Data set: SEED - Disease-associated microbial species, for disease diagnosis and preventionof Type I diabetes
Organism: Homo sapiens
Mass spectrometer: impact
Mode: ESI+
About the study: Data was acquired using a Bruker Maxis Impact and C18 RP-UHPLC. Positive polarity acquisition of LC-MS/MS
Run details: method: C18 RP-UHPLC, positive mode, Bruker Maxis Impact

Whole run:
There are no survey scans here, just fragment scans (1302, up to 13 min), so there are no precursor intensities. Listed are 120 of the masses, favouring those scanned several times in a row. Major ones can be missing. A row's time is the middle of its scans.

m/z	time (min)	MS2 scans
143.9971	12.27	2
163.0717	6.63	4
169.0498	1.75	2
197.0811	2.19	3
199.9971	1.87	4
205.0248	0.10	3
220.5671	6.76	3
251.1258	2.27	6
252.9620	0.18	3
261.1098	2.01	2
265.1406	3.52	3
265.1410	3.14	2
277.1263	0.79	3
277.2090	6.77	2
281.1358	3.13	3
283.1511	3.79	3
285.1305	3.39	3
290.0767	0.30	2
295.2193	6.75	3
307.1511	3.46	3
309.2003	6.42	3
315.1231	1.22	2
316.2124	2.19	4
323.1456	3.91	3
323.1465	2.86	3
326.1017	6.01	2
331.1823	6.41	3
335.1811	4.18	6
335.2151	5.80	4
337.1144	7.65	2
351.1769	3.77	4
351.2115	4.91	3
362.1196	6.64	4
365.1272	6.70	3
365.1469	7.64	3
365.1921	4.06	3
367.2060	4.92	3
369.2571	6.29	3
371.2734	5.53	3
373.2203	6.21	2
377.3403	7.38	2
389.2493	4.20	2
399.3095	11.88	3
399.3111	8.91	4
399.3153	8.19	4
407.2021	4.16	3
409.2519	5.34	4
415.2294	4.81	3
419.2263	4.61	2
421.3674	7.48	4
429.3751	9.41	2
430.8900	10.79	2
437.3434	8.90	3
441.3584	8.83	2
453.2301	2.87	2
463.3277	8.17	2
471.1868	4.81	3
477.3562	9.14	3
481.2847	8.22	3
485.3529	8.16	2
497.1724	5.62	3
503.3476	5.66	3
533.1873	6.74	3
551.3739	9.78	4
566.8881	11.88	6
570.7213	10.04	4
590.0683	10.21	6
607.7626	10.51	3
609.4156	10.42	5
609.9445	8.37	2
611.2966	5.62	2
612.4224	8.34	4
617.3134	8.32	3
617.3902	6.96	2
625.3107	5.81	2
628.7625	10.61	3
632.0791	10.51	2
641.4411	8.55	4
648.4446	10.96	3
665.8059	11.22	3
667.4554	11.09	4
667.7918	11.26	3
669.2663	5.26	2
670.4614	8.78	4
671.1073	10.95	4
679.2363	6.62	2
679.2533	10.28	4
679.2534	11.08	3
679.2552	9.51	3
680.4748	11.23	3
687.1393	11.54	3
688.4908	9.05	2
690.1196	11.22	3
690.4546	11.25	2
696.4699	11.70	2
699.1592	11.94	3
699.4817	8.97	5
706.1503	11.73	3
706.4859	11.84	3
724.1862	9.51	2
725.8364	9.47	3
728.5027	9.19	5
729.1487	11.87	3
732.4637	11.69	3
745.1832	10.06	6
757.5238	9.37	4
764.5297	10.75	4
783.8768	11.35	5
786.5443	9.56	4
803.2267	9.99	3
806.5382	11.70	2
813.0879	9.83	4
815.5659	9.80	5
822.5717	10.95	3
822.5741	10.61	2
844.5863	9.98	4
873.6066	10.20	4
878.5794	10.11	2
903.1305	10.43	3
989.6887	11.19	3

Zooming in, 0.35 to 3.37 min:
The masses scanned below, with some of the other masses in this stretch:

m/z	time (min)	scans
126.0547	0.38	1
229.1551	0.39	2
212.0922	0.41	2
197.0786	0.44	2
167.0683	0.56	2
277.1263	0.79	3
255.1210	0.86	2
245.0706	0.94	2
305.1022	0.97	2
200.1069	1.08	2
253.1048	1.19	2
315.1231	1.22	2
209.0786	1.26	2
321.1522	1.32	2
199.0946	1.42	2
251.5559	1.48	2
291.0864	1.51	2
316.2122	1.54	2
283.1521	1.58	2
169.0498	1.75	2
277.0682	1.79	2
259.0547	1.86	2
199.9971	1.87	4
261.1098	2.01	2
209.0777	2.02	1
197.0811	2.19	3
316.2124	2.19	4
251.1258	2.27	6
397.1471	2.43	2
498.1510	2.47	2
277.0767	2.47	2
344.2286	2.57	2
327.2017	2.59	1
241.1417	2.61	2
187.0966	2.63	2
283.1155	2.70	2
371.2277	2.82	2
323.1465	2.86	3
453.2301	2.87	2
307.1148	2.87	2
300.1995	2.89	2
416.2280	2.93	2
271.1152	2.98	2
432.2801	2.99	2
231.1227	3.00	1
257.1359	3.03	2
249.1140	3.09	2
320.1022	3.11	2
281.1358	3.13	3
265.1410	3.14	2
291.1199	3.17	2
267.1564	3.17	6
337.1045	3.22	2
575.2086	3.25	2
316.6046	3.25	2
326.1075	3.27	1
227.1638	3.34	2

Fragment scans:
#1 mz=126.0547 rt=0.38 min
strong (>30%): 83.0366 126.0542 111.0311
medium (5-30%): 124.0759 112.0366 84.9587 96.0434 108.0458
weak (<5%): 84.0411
Ion formula C6H8NO2+; adduct and structure open. Confidence 0.99.
Assigned peaks:
  m/z 96.0434 C5H6NO+ (CH2O lost)
  m/z 108.0458 C6H6NO+ (H2O lost)
  m/z 126.0542 C6H8NO2+ precursor

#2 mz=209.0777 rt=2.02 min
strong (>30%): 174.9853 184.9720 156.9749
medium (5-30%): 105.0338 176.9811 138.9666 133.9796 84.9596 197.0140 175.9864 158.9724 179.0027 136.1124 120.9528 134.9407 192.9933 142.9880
Reads as inorganic or metal-containing ion. This scan alone may not settle the call. Confidence 0.77.

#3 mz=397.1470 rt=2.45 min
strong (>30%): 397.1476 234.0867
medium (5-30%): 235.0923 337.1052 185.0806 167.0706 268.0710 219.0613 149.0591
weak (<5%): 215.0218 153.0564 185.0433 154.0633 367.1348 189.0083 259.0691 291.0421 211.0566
Ion C17H26NaO9+, likely [M+Na]+ of C17H26O9; structure open. Confidence 0.94.
Assigned peaks:
  m/z 153.0564 C8H9O3+
  m/z 167.0706 C9H11O3+
  m/z 219.0613 C10H12NaO4+ (C7H14O5 lost)
  m/z 235.0923 C11H16NaO4+ (C6H10O5 lost)
  m/z 367.1348 C16H24NaO8+ (CH2O lost)
  m/z 397.1476 C17H26NaO9+ precursor
Structure candidates for C17H26O9 [M+Na]+, most likely first:
  0.18 Dihydrosyringin, COc1cc(CCCO)cc(OC)c1OC1OC(CO)C(O)C(O)C1O
  0.82 something else

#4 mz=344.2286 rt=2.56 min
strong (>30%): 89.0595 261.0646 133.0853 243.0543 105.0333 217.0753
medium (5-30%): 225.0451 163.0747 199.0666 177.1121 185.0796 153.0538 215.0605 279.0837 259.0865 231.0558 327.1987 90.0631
Ion formula C14H34NO8+; adduct and structure open. Confidence 0.99.
Assigned peaks:
  m/z 89.0595 C4H9O2+
  m/z 105.0333 C7H5O+
  m/z 133.0853 C6H13O3+
  m/z 153.0538 C8H9O3+
  m/z 163.0747 C10H11O2+
  m/z 177.1121 C8H17O4+
  m/z 185.0796 C9H13O4+
  m/z 327.1987 C14H31O8+ (NH3 lost)

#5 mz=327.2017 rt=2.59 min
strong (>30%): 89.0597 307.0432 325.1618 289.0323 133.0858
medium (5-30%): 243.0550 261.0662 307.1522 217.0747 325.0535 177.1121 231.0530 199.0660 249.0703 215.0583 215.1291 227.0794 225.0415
Likely heptaethylene glycol, OCCOCCOCCOCCOCCOCCOCCO (C14H30O8, [M+H]+). Some main peaks are unassigned, so the spectrum may be mixed.

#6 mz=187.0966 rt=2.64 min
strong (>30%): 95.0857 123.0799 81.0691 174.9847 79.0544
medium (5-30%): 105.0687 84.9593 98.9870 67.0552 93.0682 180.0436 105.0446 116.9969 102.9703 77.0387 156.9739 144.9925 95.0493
Ion C9H15O4+, likely [M+H]+ of C9H14O4; structure open. Confidence 0.95.
Assigned peaks:
  m/z 67.0552 C5H7+ (C4H8O4 lost)
  m/z 77.0387 C6H5+
  m/z 79.0544 C6H7+ (C3H8O4 lost)
  m/z 81.0691 C6H9+ (C3H6O4 lost)
  m/z 93.0682 C7H9+ (C2H6O4 lost)
  m/z 95.0493 C6H7O+ (C3H8O3 lost)
  m/z 95.0857 C7H11+ (C2H4O4 lost)
  m/z 105.0687 C8H9+
  m/z 123.0799 C8H11O+ (CH2O2 + H2O lost)

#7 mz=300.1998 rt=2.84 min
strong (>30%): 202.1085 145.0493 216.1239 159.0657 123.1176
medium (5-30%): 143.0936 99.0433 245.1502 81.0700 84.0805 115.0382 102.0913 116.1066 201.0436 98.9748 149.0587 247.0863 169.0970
Ion formula probably C12H30NO7+. The call may need more than this one scan. Confidence 0.56.
Assigned peaks:
  m/z 81.0700 C6H9+
  m/z 99.0433 C5H7O2+
  m/z 115.0382 C5H7O3+
  m/z 123.1176 C9H15+
  m/z 145.0493 C6H9O4+
  m/z 149.0587 C9H9O2+
  m/z 159.0657 C7H11O4+
  m/z 202.1085 C9H16NO4+
  m/z 216.1239 C10H18NO4+

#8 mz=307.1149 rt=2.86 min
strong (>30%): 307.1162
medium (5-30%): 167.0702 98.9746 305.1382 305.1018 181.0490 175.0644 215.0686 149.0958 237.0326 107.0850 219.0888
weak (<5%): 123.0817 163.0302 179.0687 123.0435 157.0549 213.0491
Ion formula probably C14H20NaO6+. The call may need more than this one scan.

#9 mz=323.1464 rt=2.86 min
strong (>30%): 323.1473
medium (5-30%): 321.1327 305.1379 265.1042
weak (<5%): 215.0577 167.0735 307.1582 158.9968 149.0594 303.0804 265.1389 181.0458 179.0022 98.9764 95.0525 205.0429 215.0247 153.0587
Precursor loses H2O to 305.1379. Formula candidates: C13H27N2O3S2+, score 0.28. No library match.

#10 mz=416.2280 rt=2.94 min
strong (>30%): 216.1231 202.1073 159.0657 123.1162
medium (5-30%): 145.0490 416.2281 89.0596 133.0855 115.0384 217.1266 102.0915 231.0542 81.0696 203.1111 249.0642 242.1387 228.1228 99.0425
Ion C20H34NO8+, likely [M+H]+ of C20H33NO8; structure open. Confidence 0.95.
Assigned peaks:
  m/z 81.0696 C6H9+
  m/z 89.0596 C4H9O2+
  m/z 99.0425 C5H7O2+
  m/z 102.0915 C5H12NO+
  m/z 115.0384 C5H7O3+
  m/z 123.1162 C9H15+
  m/z 133.0855 C6H13O3+
  m/z 145.0490 C6H9O4+
  m/z 159.0657 C7H11O4+
  m/z 202.1073 C9H16NO4+
  m/z 216.1231 C10H18NO4+
  m/z 228.1228 C11H18NO4+ (C9H16O4 lost)
  m/z 242.1387 C12H20NO4+ (C8H14O4 lost)
  m/z 416.2281 C20H34NO8+ precursor
Structure candidates for C20H33NO8 [M+H]+, most likely first:
  0.17 COC(=O)CCC(=O)OCCN1C(C)(C)CC(OC(=O)CCC(=O)O)CC1(C)C (in silico)
  0.83 something else

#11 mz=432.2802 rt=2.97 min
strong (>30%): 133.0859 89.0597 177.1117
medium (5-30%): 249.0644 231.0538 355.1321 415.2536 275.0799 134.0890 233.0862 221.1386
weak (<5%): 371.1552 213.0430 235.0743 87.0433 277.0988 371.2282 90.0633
Likely Nonaethylene glycol, OCCOCCOCCOCCOCCOCCOCCOCCOCCO (C18H38O10, [M+NH4]+). Confidence 0.83. Likely class: Organooxygen compounds.
Assigned peaks:
  m/z 87.0433 C4H7O2+
  m/z 89.0597 C4H9O2+ (piece *CCOCCO)
  m/z 133.0859 C6H13O3+ (piece *CCOCCOCCO)
  m/z 177.1117 C8H17O4+ (piece *CCOCCOCCOCCO)
  m/z 221.1386 C10H21O5+ (piece *CCOCCOCCOCCOCCO)
  m/z 371.2282 C16H35O9+ (piece *OCCOCCOCCOCCOCCOCCOCCOCCO)
  m/z 415.2536 C18H39O10+ (NH3 lost)
Structure candidates for C18H38O10 [M+NH4]+, most likely first:
  0.83 Nonaethylene glycol, OCCOCCOCCOCCOCCOCCOCCOCCOCCO
  0.17 something else

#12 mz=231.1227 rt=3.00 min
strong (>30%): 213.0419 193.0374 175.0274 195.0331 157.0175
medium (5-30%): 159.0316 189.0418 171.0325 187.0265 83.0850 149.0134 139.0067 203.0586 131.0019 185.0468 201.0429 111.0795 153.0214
Ion formula probably C11H19O5+. This scan alone may not settle the call. Some main peaks are unassigned, so the spectrum may be mixed.

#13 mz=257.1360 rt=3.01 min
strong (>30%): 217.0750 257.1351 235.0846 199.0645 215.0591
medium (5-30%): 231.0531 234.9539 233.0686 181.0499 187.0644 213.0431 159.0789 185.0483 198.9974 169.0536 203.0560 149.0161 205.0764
No formula scored well. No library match.

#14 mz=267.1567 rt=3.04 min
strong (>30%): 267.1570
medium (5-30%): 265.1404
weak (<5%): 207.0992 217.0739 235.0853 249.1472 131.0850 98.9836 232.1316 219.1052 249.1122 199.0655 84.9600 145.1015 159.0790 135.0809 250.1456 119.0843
Ion formula probably C13H24NaO4+. This scan alone may not settle the call.

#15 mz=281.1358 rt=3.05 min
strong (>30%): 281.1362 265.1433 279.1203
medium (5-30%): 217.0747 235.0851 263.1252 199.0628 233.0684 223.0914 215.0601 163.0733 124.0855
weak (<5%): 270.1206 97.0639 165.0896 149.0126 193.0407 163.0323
Precursor loses H2O to 263.1252. No formula scored well. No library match.

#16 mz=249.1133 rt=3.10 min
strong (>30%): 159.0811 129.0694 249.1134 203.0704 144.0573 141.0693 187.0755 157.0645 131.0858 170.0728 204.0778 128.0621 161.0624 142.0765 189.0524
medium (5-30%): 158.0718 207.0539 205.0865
Ion formula C14H17O4+; adduct and structure open. Confidence 1.00.
Assigned peaks:
  m/z 129.0694 C10H9+ (C4H8O4 lost)
  m/z 131.0858 C10H11+ (C4H6O4 lost)
  m/z 141.0693 C11H9+ (C3H8O4 lost)
  m/z 157.0645 C11H9O+ (C3H8O3 lost)
  m/z 159.0811 C11H11O+ (C3H6O3 lost)
  m/z 187.0755 C12H11O2+ (C2H6O2 lost)
  m/z 203.0704 C12H11O3+ (C2H6O lost)
  m/z 205.0865 C12H13O3+ (C2H4O lost)
  m/z 249.1134 C14H17O4+ precursor

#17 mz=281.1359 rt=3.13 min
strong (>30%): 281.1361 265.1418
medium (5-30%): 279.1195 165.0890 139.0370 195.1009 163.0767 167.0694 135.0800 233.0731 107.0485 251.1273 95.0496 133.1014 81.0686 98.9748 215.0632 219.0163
Precursor loses CH2O to 251.1273, C6H10O4 to 135.0800. No formula scored well. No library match.

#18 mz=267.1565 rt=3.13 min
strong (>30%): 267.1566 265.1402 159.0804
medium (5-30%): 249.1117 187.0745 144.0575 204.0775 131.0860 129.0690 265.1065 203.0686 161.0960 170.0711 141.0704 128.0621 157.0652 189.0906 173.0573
Ion formula C13H24NaO4+; adduct and structure open. This scan alone may not settle the call.

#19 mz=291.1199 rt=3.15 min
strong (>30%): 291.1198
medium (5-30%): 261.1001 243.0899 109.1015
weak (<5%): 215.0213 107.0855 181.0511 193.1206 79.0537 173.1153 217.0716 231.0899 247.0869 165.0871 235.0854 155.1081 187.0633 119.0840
Ion formula probably C16H19O5+. May be an in-source fragment.

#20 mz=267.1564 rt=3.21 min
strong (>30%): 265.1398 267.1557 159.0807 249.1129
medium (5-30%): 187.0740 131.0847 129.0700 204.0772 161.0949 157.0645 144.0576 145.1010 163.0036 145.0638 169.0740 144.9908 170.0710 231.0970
Ion formula C13H24NaO4+; adduct and structure open. This scan alone may not settle the call.

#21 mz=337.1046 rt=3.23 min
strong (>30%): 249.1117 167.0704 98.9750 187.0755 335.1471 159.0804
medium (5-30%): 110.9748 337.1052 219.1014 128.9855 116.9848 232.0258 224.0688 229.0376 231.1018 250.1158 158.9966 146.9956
Likely calcium adduct ion: CaC11H23NO8+. Confidence 0.63.

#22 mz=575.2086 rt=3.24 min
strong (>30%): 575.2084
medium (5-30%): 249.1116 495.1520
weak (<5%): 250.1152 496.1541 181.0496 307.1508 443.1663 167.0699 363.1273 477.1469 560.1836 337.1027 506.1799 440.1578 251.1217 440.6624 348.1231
Likely Lyoniside, COc1cc(C2c3c(cc(OC)c(O)c3OC)CC(CO)C2COC2OCC(O)C(O)C2O)cc(OC)c1O or a close isomer (C27H36O12, [M+Na]+). Confidence 0.80.
Assigned peaks:
  m/z 181.0496 C9H9O4+
  m/z 337.1027 C18H18NaO5+
  m/z 443.1663 C22H28NaO8+ (C5H8O4 lost)
  m/z 575.2084 C27H36NaO12+ precursor
Structure candidates for C27H36O12 [M+Na]+, most likely first:
  0.25 Lyoniside, COc1cc(C2c3c(cc(OC)c(O)c3OC)CC(CO)C2COC2OCC(O)C(O)C2O)cc(OC)c1O
  0.05 COc1cc(C2c3c(cc(OC)c(OC4OCC(O)C(O)C4O)c3OC)CC(CO)C2CO)cc(OC)c1O
  0.70 something else

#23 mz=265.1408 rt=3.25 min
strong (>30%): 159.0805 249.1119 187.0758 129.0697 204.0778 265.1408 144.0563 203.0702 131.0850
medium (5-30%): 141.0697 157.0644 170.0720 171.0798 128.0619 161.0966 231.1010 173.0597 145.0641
Formula candidates: C15H21O4+, score 0.17. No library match.

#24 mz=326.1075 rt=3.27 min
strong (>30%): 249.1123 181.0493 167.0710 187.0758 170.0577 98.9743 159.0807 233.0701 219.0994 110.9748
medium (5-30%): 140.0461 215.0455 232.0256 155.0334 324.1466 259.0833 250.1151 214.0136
Formula candidates: C15H20NO5S+, score 0.08. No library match.

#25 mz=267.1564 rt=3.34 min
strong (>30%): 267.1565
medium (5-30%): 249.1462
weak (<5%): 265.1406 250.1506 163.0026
[M+Na]+ of C13H24O4; a weak lead is Brassylic acid, O=C(O)CCCCCCCCCCCC(=O)O or something close to it. Confidence 0.54.
Assigned peaks:
  m/z 249.1462 C13H22NaO3+ (H2O lost)
  m/z 267.1565 C13H24NaO4+ precursor
Structure candidates for C13H24O4 [M+Na]+, most likely first:
  0.35 Brassylic acid, O=C(O)CCCCCCCCCCCC(=O)O
  0.03 7-Megastigmene-3,5,6,9-tetraol, CC(O)C=CC1(O)C(C)(C)CC(O)CC1(C)O
  0.62 something else

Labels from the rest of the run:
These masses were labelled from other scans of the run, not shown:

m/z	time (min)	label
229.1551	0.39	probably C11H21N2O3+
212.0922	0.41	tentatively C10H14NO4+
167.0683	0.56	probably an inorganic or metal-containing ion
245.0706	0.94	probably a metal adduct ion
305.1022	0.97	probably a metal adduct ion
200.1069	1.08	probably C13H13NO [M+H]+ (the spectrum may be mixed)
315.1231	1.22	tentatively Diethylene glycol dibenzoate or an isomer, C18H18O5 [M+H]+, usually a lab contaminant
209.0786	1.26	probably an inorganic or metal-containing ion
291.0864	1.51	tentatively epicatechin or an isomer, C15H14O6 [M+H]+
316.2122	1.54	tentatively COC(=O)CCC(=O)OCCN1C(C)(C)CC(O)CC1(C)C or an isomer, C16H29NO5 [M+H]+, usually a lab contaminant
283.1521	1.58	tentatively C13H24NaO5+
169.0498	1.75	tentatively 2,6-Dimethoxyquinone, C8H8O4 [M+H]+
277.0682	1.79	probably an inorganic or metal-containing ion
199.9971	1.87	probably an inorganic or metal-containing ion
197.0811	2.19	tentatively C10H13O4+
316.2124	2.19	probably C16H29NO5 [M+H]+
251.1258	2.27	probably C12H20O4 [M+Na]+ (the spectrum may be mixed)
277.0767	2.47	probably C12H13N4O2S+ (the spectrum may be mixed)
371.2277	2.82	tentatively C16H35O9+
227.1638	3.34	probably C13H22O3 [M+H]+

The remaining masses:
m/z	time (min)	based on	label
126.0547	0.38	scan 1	C6H8NO2+
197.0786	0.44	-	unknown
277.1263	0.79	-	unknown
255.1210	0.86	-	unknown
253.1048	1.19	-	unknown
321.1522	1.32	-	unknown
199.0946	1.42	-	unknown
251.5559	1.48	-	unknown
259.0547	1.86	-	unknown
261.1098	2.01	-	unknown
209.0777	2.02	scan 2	probably an inorganic or metal-containing ion
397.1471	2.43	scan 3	probably C17H26O9 [M+Na]+
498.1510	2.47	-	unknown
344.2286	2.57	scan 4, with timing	probably [M+NH4]+ of the molecule that gives 327.2017 (likely heptaethylene glycol), usually a lab contaminant
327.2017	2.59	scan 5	likely heptaethylene glycol, C14H30O8 [M+H]+ (the spectrum may be mixed), usually a lab contaminant
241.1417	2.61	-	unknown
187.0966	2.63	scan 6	probably C9H14O4 [M+H]+
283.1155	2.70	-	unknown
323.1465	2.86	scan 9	unknown
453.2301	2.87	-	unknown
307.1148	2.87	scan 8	tentatively C14H20NaO6+
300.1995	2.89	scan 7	tentatively C12H30NO7+
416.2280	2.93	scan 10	probably C20H33NO8 [M+H]+
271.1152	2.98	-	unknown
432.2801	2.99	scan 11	likely Nonaethylene glycol, C18H38O10 [M+NH4]+, usually a lab contaminant
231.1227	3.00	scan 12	tentatively C11H19O5+ (the spectrum may be mixed)
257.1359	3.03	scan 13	unknown
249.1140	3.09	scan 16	C14H17O4+
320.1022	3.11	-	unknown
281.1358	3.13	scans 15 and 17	unknown
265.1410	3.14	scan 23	unknown
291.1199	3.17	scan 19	tentatively C16H19O5+
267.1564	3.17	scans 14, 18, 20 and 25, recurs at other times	tentatively Brassylic acid or an isomer, C13H24O4 [M+Na]+, usually a lab contaminant (perhaps background, or a peak's tail)
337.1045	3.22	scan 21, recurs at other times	probably a calcium adduct ion (perhaps background, or a peak's tail)
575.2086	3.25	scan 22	likely Lyoniside or an isomer, C27H36O12 [M+Na]+
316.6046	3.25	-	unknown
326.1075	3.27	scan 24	unknown

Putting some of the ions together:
- At 2.59 min, 2 masses probably come from one molecule, likely heptaethylene glycol (C14H30O8), usually a lab contaminant: 327.2017 [M+H]+ and 344.2286 [M+NH4]+.